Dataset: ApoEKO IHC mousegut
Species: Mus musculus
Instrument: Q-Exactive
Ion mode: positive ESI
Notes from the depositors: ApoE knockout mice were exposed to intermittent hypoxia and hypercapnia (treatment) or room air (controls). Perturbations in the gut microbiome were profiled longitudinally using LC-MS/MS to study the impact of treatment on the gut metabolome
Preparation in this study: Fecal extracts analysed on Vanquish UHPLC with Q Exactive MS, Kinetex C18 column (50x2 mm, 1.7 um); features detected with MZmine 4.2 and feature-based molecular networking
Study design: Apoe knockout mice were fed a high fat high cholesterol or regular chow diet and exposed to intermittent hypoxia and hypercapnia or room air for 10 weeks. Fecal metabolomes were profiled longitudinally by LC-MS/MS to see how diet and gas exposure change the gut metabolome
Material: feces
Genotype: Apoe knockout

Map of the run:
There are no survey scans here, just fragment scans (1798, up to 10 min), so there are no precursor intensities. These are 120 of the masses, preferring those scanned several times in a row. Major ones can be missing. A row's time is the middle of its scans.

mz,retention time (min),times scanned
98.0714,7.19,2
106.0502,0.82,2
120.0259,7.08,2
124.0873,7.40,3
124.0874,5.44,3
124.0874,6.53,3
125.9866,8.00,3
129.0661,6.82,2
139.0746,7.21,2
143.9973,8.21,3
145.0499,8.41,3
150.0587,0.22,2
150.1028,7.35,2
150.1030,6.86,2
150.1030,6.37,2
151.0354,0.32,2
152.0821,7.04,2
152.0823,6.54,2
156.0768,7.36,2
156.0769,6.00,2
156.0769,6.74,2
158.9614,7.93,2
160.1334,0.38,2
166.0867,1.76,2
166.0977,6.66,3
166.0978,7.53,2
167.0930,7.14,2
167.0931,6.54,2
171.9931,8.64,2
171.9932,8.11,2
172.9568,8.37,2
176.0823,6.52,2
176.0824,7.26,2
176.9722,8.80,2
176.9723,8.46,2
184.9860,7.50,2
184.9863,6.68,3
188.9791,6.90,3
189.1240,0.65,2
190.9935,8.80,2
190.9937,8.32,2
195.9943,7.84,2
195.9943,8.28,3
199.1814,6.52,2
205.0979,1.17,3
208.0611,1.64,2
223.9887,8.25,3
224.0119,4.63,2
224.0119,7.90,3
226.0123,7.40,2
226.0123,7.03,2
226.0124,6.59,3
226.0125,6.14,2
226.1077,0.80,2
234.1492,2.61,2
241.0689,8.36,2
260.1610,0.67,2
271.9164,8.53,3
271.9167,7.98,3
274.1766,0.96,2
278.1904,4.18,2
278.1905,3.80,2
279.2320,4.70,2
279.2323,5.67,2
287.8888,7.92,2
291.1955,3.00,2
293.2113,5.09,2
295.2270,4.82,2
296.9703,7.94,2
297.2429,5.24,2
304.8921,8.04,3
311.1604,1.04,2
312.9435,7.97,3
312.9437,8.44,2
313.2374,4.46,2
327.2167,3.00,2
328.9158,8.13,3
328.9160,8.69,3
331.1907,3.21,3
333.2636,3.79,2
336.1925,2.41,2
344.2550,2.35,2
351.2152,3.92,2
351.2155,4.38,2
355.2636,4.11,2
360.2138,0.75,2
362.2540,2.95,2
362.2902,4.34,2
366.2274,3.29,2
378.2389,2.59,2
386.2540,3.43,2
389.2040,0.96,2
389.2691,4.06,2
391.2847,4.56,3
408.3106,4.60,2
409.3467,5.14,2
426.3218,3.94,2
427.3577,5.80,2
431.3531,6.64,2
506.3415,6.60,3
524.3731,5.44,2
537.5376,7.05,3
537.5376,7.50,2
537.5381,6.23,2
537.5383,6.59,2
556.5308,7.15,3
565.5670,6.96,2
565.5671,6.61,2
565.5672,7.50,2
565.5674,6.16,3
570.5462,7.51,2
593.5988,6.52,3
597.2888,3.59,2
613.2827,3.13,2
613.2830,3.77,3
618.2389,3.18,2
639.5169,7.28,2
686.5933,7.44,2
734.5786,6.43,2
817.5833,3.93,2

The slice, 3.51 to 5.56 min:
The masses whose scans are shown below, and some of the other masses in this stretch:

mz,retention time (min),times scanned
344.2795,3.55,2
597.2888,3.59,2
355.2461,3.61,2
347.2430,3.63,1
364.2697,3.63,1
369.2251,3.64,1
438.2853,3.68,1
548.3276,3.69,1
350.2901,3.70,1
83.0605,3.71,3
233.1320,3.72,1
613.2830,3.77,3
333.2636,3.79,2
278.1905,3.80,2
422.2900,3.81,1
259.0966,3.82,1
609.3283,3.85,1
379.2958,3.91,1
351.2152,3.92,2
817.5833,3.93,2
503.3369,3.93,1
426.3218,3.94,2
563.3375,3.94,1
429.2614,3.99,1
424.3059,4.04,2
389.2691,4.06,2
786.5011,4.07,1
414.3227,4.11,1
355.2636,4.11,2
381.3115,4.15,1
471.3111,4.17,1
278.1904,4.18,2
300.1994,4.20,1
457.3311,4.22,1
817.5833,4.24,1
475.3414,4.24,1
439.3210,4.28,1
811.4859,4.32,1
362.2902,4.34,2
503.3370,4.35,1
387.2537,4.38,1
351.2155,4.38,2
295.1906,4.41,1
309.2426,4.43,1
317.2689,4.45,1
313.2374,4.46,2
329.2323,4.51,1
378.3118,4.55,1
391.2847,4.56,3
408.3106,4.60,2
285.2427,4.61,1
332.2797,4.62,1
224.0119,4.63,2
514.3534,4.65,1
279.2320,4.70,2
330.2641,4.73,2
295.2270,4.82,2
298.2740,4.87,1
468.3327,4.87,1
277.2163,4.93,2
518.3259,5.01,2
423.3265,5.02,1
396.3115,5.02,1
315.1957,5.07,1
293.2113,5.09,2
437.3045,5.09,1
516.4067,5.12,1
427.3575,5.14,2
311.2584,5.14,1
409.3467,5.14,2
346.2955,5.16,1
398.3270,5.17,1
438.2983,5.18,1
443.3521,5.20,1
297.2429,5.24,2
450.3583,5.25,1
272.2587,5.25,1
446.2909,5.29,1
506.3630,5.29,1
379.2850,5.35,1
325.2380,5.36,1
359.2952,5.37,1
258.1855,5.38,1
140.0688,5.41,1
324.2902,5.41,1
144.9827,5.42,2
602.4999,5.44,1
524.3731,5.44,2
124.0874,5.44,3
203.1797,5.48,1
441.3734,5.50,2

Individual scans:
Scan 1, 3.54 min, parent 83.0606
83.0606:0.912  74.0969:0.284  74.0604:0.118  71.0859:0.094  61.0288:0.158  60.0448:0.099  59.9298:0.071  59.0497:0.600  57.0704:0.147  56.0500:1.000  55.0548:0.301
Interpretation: Tentatively Fomepizole, Cc1cn[nH]c1 (C4H6N2, [M+H]+).

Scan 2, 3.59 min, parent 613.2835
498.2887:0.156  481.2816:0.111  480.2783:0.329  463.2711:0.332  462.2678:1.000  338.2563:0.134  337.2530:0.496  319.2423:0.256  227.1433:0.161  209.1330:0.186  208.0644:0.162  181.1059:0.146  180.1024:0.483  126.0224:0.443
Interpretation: Composition C26H49N2O10S2+; not identified further.
Peaks:
- 126.0224 C2H8NO3S+
- 180.1024 C10H14NO2+
- 208.0644 C7H14NO4S+
- 227.1433 C16H19O+

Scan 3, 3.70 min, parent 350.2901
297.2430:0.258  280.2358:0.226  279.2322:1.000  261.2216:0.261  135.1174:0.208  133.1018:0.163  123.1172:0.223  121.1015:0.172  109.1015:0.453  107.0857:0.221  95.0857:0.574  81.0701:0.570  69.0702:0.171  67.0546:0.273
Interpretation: Ion C18H40NO5+, likely [M+NH4]+ of C18H36O5; structure open. Class: Fatty Acyls.
Peaks:
- 67.0546 C5H7+
- 69.0702 C5H9+
- 81.0701 C6H9+
- 95.0857 C7H11+
- 107.0857 C8H11+
- 109.1015 C8H13+
- 121.1015 C9H13+
- 123.1172 C9H15+
- 133.1018 C10H13+
- 135.1174 C10H15+
- 261.2216 C18H29O+
- 279.2322 C18H31O2+
- 297.2430 C18H33O3+
Ranked candidates for C18H36O5 [M+NH4]+:
- Isophloionolic acid, O=C(O)CCCCCCCC(O)C(O)CCCCCCCCO 0.19
- none of these 0.81

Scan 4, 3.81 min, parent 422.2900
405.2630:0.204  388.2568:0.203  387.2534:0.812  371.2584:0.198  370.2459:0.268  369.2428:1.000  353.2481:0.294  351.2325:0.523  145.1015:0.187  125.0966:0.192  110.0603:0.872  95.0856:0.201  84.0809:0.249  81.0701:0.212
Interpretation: Composition C24H40NO5+; not identified further.
Peaks:
- 81.0701 C6H9+
- 95.0856 C7H11+
- 125.0966 C8H13O+
- 145.1015 C11H13+
- 351.2325 C24H31O2+
- 369.2428 C24H33O3+
- 387.2534 C24H35O4+
- 405.2630 C24H37O5+

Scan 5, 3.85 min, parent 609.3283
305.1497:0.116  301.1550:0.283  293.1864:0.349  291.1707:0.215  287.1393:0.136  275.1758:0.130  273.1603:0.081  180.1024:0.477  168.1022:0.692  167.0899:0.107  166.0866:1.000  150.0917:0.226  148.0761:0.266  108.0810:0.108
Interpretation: Ion C33H45N4O7+, likely [M+H]+ of C33H44N4O7; structure open.
Peaks:
- 108.0810 C7H10N+
- 148.0761 C9H10NO+
- 150.0917 C9H12NO+
- 166.0866 C9H12NO2+
- 168.1022 C9H14NO2+
- 180.1024 C10H14NO2+
- 273.1603 C16H21N2O2+
- 275.1758 C16H23N2O2+
- 287.1393 C16H19N2O3+
- 291.1707 C16H23N2O3+
- 293.1864 C16H25N2O3+
- 301.1550 C17H21N2O3+
- 305.1497 C16H21N2O4+

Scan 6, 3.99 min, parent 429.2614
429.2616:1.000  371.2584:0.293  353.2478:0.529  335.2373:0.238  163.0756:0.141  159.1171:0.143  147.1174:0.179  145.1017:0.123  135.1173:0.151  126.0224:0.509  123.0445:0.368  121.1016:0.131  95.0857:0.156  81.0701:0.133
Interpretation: Ion C24H38NaO5+, likely [M+Na]+ of C24H38O5; structure open.
Peaks:
- 81.0701 C6H9+
- 95.0857 C7H11+
- 121.1016 C9H13+
- 123.0445 C7H7O2+
- 135.1173 C10H15+
- 145.1017 C11H13+
- 147.1174 C11H15+
- 159.1171 C12H15+
- 163.0756 C10H11O2+
- 335.2373 C24H31O+
- 353.2478 C24H33O2+
- 371.2584 C24H35O3+
- 429.2616 C24H38NaO5+ (precursor)

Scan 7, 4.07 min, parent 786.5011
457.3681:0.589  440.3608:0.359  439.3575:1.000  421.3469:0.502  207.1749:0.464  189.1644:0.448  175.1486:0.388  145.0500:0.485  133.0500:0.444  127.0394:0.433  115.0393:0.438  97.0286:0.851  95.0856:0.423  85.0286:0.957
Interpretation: Ion C41H72NO13+, likely [M+NH4]+ of C41H68O13; structure open.
Peaks:
- 85.0286 C4H5O2+
- 95.0856 C7H11+
- 97.0286 C5H5O2+
- 115.0393 C5H7O3+
- 127.0394 C6H7O3+
- 133.0500 C5H9O4+
- 145.0500 C6H9O4+
- 175.1486 C13H19+
- 189.1644 C14H21+
- 207.1749 C14H23O+
- 421.3469 C30H45O+
- 439.3575 C30H47O2+
- 457.3681 C30H49O3+

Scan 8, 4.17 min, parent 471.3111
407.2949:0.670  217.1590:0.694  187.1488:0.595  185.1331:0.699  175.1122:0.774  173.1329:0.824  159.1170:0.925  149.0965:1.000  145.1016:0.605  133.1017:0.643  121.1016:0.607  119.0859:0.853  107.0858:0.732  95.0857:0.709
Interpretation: Ion C29H43O5+, likely [M+H]+ of C29H42O5; structure open.
Peaks:
- 95.0857 C7H11+
- 107.0858 C8H11+
- 119.0859 C9H11+
- 121.1016 C9H13+
- 133.1017 C10H13+
- 145.1016 C11H13+
- 149.0965 C10H13O+
- 159.1170 C12H15+
- 173.1329 C13H17+
- 175.1122 C12H15O+
- 185.1331 C14H17+
- 187.1488 C14H19+
- 217.1590 C15H21O+
- 407.2949 C28H39O2+
Ranked candidates for C29H42O5 [M+H]+:
- C=C1C(O)C(O)CC2(C)C1CCC1(C)C2C2OC2C23OC(=O)C4(CCC(C)(C)CC42)CCC13C 0.11
- none of these 0.89

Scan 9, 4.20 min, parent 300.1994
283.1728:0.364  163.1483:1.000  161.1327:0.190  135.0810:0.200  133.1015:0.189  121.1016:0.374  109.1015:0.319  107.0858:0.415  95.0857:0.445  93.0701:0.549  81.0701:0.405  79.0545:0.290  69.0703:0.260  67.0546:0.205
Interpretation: Composition C16H30NO2S+; not identified further.
Peaks:
- 67.0546 C5H7+
- 69.0703 C5H9+
- 79.0545 C6H7+
- 81.0701 C6H9+
- 93.0701 C7H9+
- 95.0857 C7H11+
- 107.0858 C8H11+
- 109.1015 C8H13+
- 121.1016 C9H13+
- 133.1015 C10H13+
- 135.0810 C9H11O+
- 161.1327 C12H17+
- 163.1483 C12H19+
- 283.1728 C16H27O2S+

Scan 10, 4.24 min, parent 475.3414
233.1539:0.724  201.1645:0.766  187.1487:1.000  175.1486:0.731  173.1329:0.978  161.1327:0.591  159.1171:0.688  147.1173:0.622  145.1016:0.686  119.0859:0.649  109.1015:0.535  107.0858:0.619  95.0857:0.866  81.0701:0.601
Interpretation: Fragments with one fitting formula: 173.1329 C13H17+, 161.1327 C12H17+, 159.1171 C12H15+, 147.1173 C11H15+, 145.1016 C11H13+, 119.0859 C9H11+, 109.1015 C8H13+, 107.0858 C8H11+, 95.0857 C7H11+, 81.0701 C6H9+. No confident formula. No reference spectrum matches.

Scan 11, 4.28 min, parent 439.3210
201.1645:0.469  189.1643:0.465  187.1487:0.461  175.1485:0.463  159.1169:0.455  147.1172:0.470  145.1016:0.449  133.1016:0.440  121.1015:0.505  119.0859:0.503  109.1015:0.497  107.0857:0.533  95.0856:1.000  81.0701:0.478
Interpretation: Composition C29H43O3+; not identified further.
Peaks:
- 81.0701 C6H9+
- 95.0856 C7H11+
- 107.0857 C8H11+
- 109.1015 C8H13+
- 119.0859 C9H11+
- 121.1015 C9H13+
- 133.1016 C10H13+
- 145.1016 C11H13+
- 147.1172 C11H15+
- 159.1169 C12H15+
- 175.1485 C13H19+
- 187.1487 C14H19+
- 189.1643 C14H21+
- 201.1645 C15H21+

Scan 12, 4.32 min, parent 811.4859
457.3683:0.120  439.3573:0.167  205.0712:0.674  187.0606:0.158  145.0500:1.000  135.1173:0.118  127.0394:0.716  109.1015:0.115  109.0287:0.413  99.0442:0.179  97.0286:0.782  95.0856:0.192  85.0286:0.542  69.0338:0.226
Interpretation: Ion C43H71O14+, likely [M+H]+ of C43H70O14; structure open.
Peaks:
- 69.0338 C4H5O+
- 85.0286 C4H5O2+
- 95.0856 C7H11+
- 97.0286 C5H5O2+
- 99.0442 C5H7O2+
- 109.0287 C6H5O2+
- 109.1015 C8H13+
- 127.0394 C6H7O3+
- 135.1173 C10H15+
- 145.0500 C6H9O4+
- 187.0606 C8H11O5+
- 205.0712 C8H13O6+
- 439.3573 C30H47O2+
- 457.3683 C30H49O3+

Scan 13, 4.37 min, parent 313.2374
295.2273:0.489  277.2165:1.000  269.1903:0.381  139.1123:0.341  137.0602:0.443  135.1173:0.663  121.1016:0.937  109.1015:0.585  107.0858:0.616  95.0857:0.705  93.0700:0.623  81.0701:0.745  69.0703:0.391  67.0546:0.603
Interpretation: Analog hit: FA 18:2;O3 | [M+H-H2O]+ | delta +2.0157 | +H2. That gives C18H33O4+. Likely change: two more hydrogens (a reduced form). The link is tentative.
Peaks:
- 67.0546 C5H7+
- 69.0703 C5H9+
- 81.0701 C6H9+
- 93.0700 C7H9+
- 95.0857 C7H11+
- 107.0858 C8H11+
- 109.1015 C8H13+
- 121.1016 C9H13+
- 135.1173 C10H15+
- 139.1123 C9H15O+
- 277.2165 C18H29O2+
- 295.2273 C18H31O3+

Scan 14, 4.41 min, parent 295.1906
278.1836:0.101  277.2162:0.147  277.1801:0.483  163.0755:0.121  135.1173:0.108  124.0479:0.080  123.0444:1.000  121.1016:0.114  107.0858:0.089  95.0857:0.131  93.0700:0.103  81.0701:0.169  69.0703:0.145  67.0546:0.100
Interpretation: Ion C17H27O4+, likely [M+H]+ of C17H26O4; structure open.
Peaks:
- 67.0546 C5H7+
- 69.0703 C5H9+
- 81.0701 C6H9+
- 93.0700 C7H9+
- 95.0857 C7H11+
- 107.0858 C8H11+
- 121.1016 C9H13+
- 123.0444 C7H7O2+
- 135.1173 C10H15+
- 163.0755 C10H11O2+
- 277.1801 C17H25O3+
Ranked candidates for C17H26O4 [M+H]+:
- O=C(O)CCCCCCCCCCc1cc(O)cc(O)c1 (in silico) 0.17
- 11-(3,4-dihydroxyphenyl)undecanoic acid, O=C(O)CCCCCCCCCCc1ccc(O)c(O)c1 0.08
- none of these 0.75

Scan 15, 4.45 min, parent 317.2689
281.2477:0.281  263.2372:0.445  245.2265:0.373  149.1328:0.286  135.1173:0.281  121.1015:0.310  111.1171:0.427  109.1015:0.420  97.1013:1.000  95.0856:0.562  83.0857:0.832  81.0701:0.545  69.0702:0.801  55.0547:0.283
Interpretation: Ion C18H37O4+, likely [M+H]+ of C18H36O4; structure open.
Peaks:
- 55.0547 C4H7+
- 69.0702 C5H9+
- 81.0701 C6H9+
- 83.0857 C6H11+
- 95.0856 C7H11+
- 97.1013 C7H13+
- 109.1015 C8H13+
- 111.1171 C8H15+
- 121.1015 C9H13+
- 135.1173 C10H15+
- 149.1328 C11H17+
- 245.2265 C18H29+
- 263.2372 C18H31O+
- 281.2477 C18H33O2+

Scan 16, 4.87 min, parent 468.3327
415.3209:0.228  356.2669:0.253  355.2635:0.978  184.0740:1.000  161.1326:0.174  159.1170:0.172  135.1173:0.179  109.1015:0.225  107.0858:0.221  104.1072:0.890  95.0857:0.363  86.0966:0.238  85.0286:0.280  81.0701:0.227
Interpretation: Fragments with one fitting formula: 161.1326 C12H17+, 159.1170 C12H15+, 135.1173 C10H15+, 109.1015 C8H13+, 107.0858 C8H11+, 104.1072 C5H14NO+, 95.0857 C7H11+, 86.0966 C5H12N+, 85.0286 C4H5O2+, 81.0701 C6H9+. No confident formula. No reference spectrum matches.

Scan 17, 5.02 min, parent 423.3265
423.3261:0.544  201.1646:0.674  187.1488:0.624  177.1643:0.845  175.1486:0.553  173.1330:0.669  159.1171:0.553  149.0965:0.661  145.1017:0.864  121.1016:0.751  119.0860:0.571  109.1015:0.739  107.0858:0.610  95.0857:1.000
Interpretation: Composition C29H43O2+; not identified further.
Peaks:
- 95.0857 C7H11+
- 107.0858 C8H11+
- 109.1015 C8H13+
- 119.0860 C9H11+
- 121.1016 C9H13+
- 145.1017 C11H13+
- 149.0965 C10H13O+
- 159.1171 C12H15+
- 173.1330 C13H17+
- 175.1486 C13H19+
- 177.1643 C13H21+
- 187.1488 C14H19+
- 201.1646 C15H21+
- 423.3261 C29H43O2+ (precursor)

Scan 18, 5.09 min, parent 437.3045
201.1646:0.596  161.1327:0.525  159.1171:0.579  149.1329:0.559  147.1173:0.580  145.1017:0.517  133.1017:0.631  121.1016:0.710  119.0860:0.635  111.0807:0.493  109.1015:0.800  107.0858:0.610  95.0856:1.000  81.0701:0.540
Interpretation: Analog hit: enoxolone | CC1(C(=O)O)CCC2(C)CCC3(C)C(=CC(=O)C4C5(C)CCC(O)C(C)(C)C5CCC43C)C2C1 | [M+H-H2O]+ | delta -16.0313 | -CH4. Ion formula C29H41O3+. The link is tentative.
Peaks:
- 81.0701 C6H9+
- 95.0856 C7H11+
- 107.0858 C8H11+
- 109.1015 C8H13+
- 119.0860 C9H11+
- 121.1016 C9H13+
- 133.1017 C10H13+
- 145.1017 C11H13+
- 147.1173 C11H15+
- 149.1329 C11H17+
- 159.1171 C12H15+
- 161.1327 C12H17+
- 201.1646 C15H21+

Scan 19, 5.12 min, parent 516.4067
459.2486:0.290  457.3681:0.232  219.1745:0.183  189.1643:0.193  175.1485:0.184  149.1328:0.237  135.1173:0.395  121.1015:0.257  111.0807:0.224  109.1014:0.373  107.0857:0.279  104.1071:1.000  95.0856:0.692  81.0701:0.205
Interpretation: Ion formula probably C32H54NO4+. Another ion of the same compound would help confirm this.
Peaks:
- 81.0701 C6H9+
- 95.0856 C7H11+
- 104.1071 C5H14NO+
- 107.0857 C8H11+
- 109.1014 C8H13+
- 111.0807 C7H11O+
- 121.1015 C9H13+
- 135.1173 C10H15+
- 149.1328 C11H17+
- 175.1485 C13H19+
- 189.1643 C14H21+
- 219.1745 C15H23O+
- 457.3681 C30H49O3+

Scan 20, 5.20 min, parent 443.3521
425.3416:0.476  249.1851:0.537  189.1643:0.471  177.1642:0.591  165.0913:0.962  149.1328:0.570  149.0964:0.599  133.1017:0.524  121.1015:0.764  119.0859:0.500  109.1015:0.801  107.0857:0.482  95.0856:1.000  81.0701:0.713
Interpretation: Level 3: related to the [M+H-H2O]+ ion of 24(S)-hydroxycholesterol, CC(C)C(O)CCC(C)C1CCC2C3CC=C4CC(O)CCC4(C)C3CCC12C, with +C2H2O2 (+58.0055 Da). Ion formula C29H47O3+. Treat the relationship as a lead only.
Peaks:
- 81.0701 C6H9+
- 95.0856 C7H11+
- 107.0857 C8H11+
- 109.1015 C8H13+
- 119.0859 C9H11+
- 121.1015 C9H13+
- 133.1017 C10H13+
- 149.1328 C11H17+
- 165.0913 C10H13O2+
- 177.1642 C13H21+
- 189.1643 C14H21+
- 249.1851 C16H25O2+
- 425.3416 C29H45O2+

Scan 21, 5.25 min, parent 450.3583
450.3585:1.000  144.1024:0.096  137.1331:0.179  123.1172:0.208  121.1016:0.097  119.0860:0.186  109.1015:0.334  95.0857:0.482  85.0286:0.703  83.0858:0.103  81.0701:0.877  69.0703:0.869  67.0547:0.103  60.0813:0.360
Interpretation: Composition C27H48NO4+; not identified further.
Peaks:
- 60.0813 C3H10N+
- 67.0547 C5H7+
- 69.0703 C5H9+
- 81.0701 C6H9+
- 83.0858 C6H11+
- 85.0286 C4H5O2+
- 95.0857 C7H11+
- 109.1015 C8H13+
- 119.0860 C9H11+
- 121.1016 C9H13+
- 123.1172 C9H15+
- 137.1331 C10H17+
- 144.1024 C7H14NO2+
- 450.3585 C27H48NO4+ (precursor)

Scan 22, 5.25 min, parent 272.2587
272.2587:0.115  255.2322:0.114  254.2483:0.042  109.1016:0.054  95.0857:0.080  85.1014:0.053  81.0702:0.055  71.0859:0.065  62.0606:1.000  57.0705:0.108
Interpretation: [M+H]+ of NAE 14:0, C16H33NO2 (rule-based lipid annotation).
Peaks:
- 57.0705 C4H9+
- 62.0606 C2H8NO+
- 71.0859 C5H11+
- 81.0702 C6H9+
- 85.1014 C6H13+
- 95.0857 C7H11+
- 109.1016 C8H13+
- 254.2483 C16H32NO+
- 255.2322 C16H31O2+
- 272.2587 C16H34NO2+ (precursor)

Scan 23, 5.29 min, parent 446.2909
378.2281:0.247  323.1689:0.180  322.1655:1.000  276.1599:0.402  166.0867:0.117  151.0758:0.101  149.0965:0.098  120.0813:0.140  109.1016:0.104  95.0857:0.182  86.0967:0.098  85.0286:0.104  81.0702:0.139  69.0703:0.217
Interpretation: Ion C26H40NO5+, likely [M+H]+ of C26H39NO5; structure open.
Peaks:
- 69.0703 C5H9+
- 81.0702 C6H9+
- 85.0286 C4H5O2+
- 86.0967 C5H12N+
- 95.0857 C7H11+
- 109.1016 C8H13+
- 120.0813 C8H10N+
- 149.0965 C10H13O+
- 151.0758 C9H11O2+
- 166.0867 C9H12NO2+
- 276.1599 C16H22NO3+
- 322.1655 C17H24NO5+
- 378.2281 C21H32NO5+

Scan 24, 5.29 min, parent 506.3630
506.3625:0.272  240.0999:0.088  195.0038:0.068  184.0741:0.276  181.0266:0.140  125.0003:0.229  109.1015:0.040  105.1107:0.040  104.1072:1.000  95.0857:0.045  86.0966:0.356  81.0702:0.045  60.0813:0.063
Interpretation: Ion C26H53NO6P+, likely [M+H]+ of C26H52NO6P; structure open. Class: Glycerophospholipids.
Peaks:
- 60.0813 C3H10N+
- 81.0702 C6H9+
- 86.0966 C5H12N+
- 95.0857 C7H11+
- 104.1072 C5H14NO+
- 109.1015 C8H13+
- 125.0003 C2H6O4P+
- 181.0266 C5H10O5P+
- 184.0741 C5H15NO4P+
- 240.0999 C8H19NO5P+
- 506.3625 C26H53NO6P+ (precursor)

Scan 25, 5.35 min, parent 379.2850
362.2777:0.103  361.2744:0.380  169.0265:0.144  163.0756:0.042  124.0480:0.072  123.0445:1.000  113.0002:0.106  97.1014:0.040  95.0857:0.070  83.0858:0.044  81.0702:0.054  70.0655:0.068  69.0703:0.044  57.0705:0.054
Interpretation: Composition C23H39O4+; not identified further.
Peaks:
- 57.0705 C4H9+
- 69.0703 C5H9+
- 81.0702 C6H9+
- 83.0858 C6H11+
- 95.0857 C7H11+
- 97.1014 C7H13+
- 123.0445 C7H7O2+
- 163.0756 C10H11O2+
- 361.2744 C23H37O3+

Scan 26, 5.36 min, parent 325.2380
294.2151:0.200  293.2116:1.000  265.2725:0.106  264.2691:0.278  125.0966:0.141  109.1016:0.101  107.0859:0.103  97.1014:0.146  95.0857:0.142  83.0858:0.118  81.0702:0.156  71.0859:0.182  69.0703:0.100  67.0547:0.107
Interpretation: Composition C19H33O4+; not identified further. Class: Fatty Acyls.
Peaks:
- 67.0547 C5H7+
- 69.0703 C5H9+
- 71.0859 C5H11+
- 81.0702 C6H9+
- 83.0858 C6H11+
- 95.0857 C7H11+
- 97.1014 C7H13+
- 107.0859 C8H11+
- 109.1016 C8H13+
- 125.0966 C8H13O+
- 293.2116 C18H29O3+

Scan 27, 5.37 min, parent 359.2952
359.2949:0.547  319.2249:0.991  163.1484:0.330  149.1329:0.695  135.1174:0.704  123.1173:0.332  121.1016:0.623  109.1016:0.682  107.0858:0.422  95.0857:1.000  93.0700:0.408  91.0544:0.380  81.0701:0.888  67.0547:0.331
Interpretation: Tentatively Lithocholic acid, CC(CCC(=O)O)C1CCC2C3CCC4CC(O)CCC4(C)C3CCC12C (C24H40O3, [M+H-H2O]+).
Peaks:
- 67.0547 C5H7+
- 81.0701 C6H9+
- 91.0544 C7H7+
- 93.0700 C7H9+
- 95.0857 C7H11+
- 107.0858 C8H11+
- 109.1016 C8H13+
- 121.1016 C9H13+
- 123.1173 C9H15+
- 135.1174 C10H15+
- 149.1329 C11H17+
- 163.1484 C12H19+
- 359.2949 C24H39O2+ (precursor)
Ranked candidates for C24H40O3 [M+H-H2O]+:
- Lithocholic acid, CC(CCC(=O)O)C1CCC2C3CCC4CC(O)CCC4(C)C3CCC12C 0.59
- CC(CCC(=O)O)C1CCC2C3CCC4CCCC(O)C4(C)C3CCC12C 0.04
- 7alpha-Hydroxy-5beta-cholan-24-oic Acid, CC(CCC(=O)O)C1CCC2C3C(O)CC4CCCCC4(C)C3CCC12C 0.03
- none of these 0.34

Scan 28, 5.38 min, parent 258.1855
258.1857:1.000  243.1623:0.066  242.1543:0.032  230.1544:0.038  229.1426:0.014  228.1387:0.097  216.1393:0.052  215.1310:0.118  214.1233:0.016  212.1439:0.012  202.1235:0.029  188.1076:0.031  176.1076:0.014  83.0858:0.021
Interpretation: Composition C17H24NO+; not identified further.
Peaks:
- 83.0858 C6H11+
- 176.1076 C11H14NO+
- 188.1076 C12H14NO+
- 202.1235 C13H16NO+
- 212.1439 C15H18N+
- 214.1233 C14H16NO+
- 215.1310 C14H17NO+•
- 216.1393 C14H18NO+
- 228.1387 C15H18NO+
- 230.1544 C15H20NO+
- 242.1543 C16H20NO+
- 243.1623 C16H21NO+•
- 258.1857 C17H24NO+ (precursor)

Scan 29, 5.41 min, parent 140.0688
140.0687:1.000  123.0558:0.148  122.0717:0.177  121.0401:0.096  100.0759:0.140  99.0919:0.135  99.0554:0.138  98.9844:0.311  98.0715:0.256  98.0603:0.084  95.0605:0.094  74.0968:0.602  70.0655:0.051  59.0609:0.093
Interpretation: Ion formula probably C5H11NNaO2+. Another ion of the same compound would help confirm this.

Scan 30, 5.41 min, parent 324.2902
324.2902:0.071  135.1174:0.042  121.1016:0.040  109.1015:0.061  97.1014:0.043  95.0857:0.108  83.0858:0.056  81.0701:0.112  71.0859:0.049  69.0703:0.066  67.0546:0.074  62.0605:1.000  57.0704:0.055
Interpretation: [M+H]+ of NAE 18:2, C20H37NO2.
Peaks:
- 57.0704 C4H9+
- 62.0605 C2H8NO+
- 67.0546 C5H7+
- 69.0703 C5H9+
- 71.0859 C5H11+
- 81.0701 C6H9+
- 83.0858 C6H11+
- 95.0857 C7H11+
- 97.1014 C7H13+
- 109.1015 C8H13+
- 121.1016 C9H13+
- 135.1174 C10H15+
- 324.2902 C20H38NO2+ (precursor)

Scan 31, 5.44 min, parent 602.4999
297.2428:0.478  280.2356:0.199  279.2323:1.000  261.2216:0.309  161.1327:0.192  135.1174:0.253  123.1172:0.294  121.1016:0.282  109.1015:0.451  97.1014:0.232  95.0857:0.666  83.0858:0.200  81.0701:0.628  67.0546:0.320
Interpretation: Composition C34H68NO7+; not identified further.
Peaks:
- 67.0546 C5H7+
- 81.0701 C6H9+
- 83.0858 C6H11+
- 95.0857 C7H11+
- 97.1014 C7H13+
- 109.1015 C8H13+
- 121.1016 C9H13+
- 123.1172 C9H15+
- 135.1174 C10H15+
- 161.1327 C12H17+
- 261.2216 C18H29O+
- 279.2323 C18H31O2+
- 297.2428 C18H33O3+

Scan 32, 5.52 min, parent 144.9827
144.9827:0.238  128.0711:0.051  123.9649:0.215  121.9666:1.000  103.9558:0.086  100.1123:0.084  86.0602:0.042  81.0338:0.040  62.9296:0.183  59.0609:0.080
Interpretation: Reads as inorganic or metal-containing ion.

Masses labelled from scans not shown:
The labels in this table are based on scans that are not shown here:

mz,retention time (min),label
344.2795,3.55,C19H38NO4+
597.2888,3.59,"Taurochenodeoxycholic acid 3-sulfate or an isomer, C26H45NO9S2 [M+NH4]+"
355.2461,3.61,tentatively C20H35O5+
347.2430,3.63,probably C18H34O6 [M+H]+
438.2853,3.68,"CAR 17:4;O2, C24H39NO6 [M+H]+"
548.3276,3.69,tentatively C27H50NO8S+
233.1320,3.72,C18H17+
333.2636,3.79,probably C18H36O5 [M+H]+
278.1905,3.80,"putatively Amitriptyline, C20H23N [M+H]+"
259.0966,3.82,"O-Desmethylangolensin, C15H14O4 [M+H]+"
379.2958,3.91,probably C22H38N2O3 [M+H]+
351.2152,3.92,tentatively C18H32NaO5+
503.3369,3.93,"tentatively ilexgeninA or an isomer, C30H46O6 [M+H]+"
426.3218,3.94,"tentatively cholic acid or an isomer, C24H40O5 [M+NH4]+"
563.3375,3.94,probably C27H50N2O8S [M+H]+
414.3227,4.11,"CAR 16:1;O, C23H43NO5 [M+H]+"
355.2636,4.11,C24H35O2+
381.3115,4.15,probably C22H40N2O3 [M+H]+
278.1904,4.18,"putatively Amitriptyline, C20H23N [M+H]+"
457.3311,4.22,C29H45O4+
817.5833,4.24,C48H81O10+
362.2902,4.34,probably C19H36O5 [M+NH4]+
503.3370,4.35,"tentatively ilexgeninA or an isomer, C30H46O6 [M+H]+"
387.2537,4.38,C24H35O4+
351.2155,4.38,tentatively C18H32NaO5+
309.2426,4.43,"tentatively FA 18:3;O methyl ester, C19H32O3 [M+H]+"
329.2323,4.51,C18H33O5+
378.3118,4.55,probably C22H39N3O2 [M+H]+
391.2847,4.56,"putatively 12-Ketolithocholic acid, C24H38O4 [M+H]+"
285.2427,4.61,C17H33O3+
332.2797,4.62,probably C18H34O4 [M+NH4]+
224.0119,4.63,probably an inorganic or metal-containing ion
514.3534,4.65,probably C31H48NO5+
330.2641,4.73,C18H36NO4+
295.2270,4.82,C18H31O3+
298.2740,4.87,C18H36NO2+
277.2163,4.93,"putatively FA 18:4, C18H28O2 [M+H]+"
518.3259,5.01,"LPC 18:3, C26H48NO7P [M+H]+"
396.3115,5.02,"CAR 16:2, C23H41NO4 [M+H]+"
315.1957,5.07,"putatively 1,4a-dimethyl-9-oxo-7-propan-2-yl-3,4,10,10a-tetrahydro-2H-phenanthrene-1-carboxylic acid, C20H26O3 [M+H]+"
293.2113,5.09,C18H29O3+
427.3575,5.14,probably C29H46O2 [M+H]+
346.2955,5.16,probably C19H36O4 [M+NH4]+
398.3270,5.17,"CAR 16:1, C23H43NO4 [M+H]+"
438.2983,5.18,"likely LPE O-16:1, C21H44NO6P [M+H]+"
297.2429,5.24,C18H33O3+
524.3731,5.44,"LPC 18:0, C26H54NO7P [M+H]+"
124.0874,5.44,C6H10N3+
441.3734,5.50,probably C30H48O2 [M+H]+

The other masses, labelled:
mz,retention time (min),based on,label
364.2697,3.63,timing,probably [M+NH4]+ of the molecule that gives 347.2430 (C18H34O6)
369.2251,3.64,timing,probably [M+Na]+ of the molecule that gives 347.2430 (C18H34O6)
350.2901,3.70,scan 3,probably C18H36O5 [M+NH4]+
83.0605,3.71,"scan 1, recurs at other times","tentatively Fomepizole, C4H6N2 [M+H]+ (perhaps background, or a peak's tail)"
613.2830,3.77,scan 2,C26H49N2O10S2+
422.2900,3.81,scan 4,C24H40NO5+
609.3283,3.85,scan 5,probably C33H44N4O7 [M+H]+
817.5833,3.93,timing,probably [2M+H]+ of the molecule that gives 426.3218 (tentatively cholic acid or an isomer)
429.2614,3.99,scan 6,probably C24H38O5 [M+Na]+
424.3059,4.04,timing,probably [M+NH4]+ of the molecule that gives 429.2614 (C24H38O5)
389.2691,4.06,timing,probably [M+H-H2O]+ of the molecule that gives 429.2614 (C24H38O5)
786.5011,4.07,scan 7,probably C41H68O13 [M+NH4]+
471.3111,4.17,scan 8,probably C29H42O5 [M+H]+
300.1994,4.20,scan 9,C16H30NO2S+
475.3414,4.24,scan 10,unlabelled
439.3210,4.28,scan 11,C29H43O3+
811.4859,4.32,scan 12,probably C43H70O14 [M+H]+
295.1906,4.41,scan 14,probably C17H26O4 [M+H]+
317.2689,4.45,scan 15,probably C18H36O4 [M+H]+
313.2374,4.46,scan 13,C18H33O4+
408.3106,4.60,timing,probably [M+NH4]+ of the molecule that gives 391.2847 (putatively 12-Ketolithocholic acid)
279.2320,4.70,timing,probably [M+H-2H2O]+ of the molecule that gives 332.2797 (C18H34O4)
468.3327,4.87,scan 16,unlabelled
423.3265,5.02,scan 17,C29H43O2+
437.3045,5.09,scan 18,C29H41O3+
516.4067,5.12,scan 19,tentatively C32H54NO4+
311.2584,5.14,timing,probably [M+H-H2O]+ of the molecule that gives 346.2955 (C19H36O4)
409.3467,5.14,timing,probably [M+H-H2O]+ of the molecule that gives 427.3575 (C29H46O2)
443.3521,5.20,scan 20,C29H47O3+
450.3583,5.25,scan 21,C27H48NO4+
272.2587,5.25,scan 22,"NAE 14:0, C16H33NO2 [M+H]+"
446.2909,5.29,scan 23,probably C26H39NO5 [M+H]+
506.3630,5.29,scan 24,probably C26H52NO6P [M+H]+
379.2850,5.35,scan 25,C23H39O4+
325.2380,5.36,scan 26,C19H33O4+
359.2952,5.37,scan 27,"tentatively Lithocholic acid, C24H40O3 [M+H-H2O]+"
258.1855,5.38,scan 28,C17H24NO+
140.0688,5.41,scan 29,tentatively C5H11NNaO2+
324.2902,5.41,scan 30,"NAE 18:2, C20H37NO2 [M+H]+"
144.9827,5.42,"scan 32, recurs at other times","probably an inorganic or metal-containing ion (perhaps background, or a peak's tail)"
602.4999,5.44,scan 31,C34H68NO7+
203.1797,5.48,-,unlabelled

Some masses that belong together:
- At 3.63 min, 3 masses probably come from one molecule, C18H34O6: 347.2430 [M+H]+, 369.2251 [M+Na]+ and 364.2697 [M+NH4]+.
- At 3.94 min, 2 masses probably come from one molecule, tentatively cholic acid or an isomer (C24H40O5): 426.3218 [M+NH4]+ and 817.5833 [2M+H]+.
- At 3.99 min, 3 masses probably come from one molecule, C24H38O5: 429.2614 [M+Na]+, 424.3059 [M+NH4]+ and 389.2691 [M+H-H2O]+.
- At 4.56 min, 2 masses probably come from one molecule, putatively 12-Ketolithocholic acid (C24H38O4): 391.2847 [M+H]+ and 408.3106 [M+NH4]+.
- At 4.62 min, 2 masses probably come from one molecule, C18H34O4: 332.2797 [M+NH4]+ and 279.2320 [M+H-2H2O]+.
- At 5.14 min, 2 masses probably come from one molecule, C29H46O2: 427.3575 [M+H]+ and 409.3467 [M+H-H2O]+.
- At 5.16 min, 2 masses probably come from one molecule, C19H36O4: 346.2955 [M+NH4]+ and 311.2584 [M+H-H2O]+.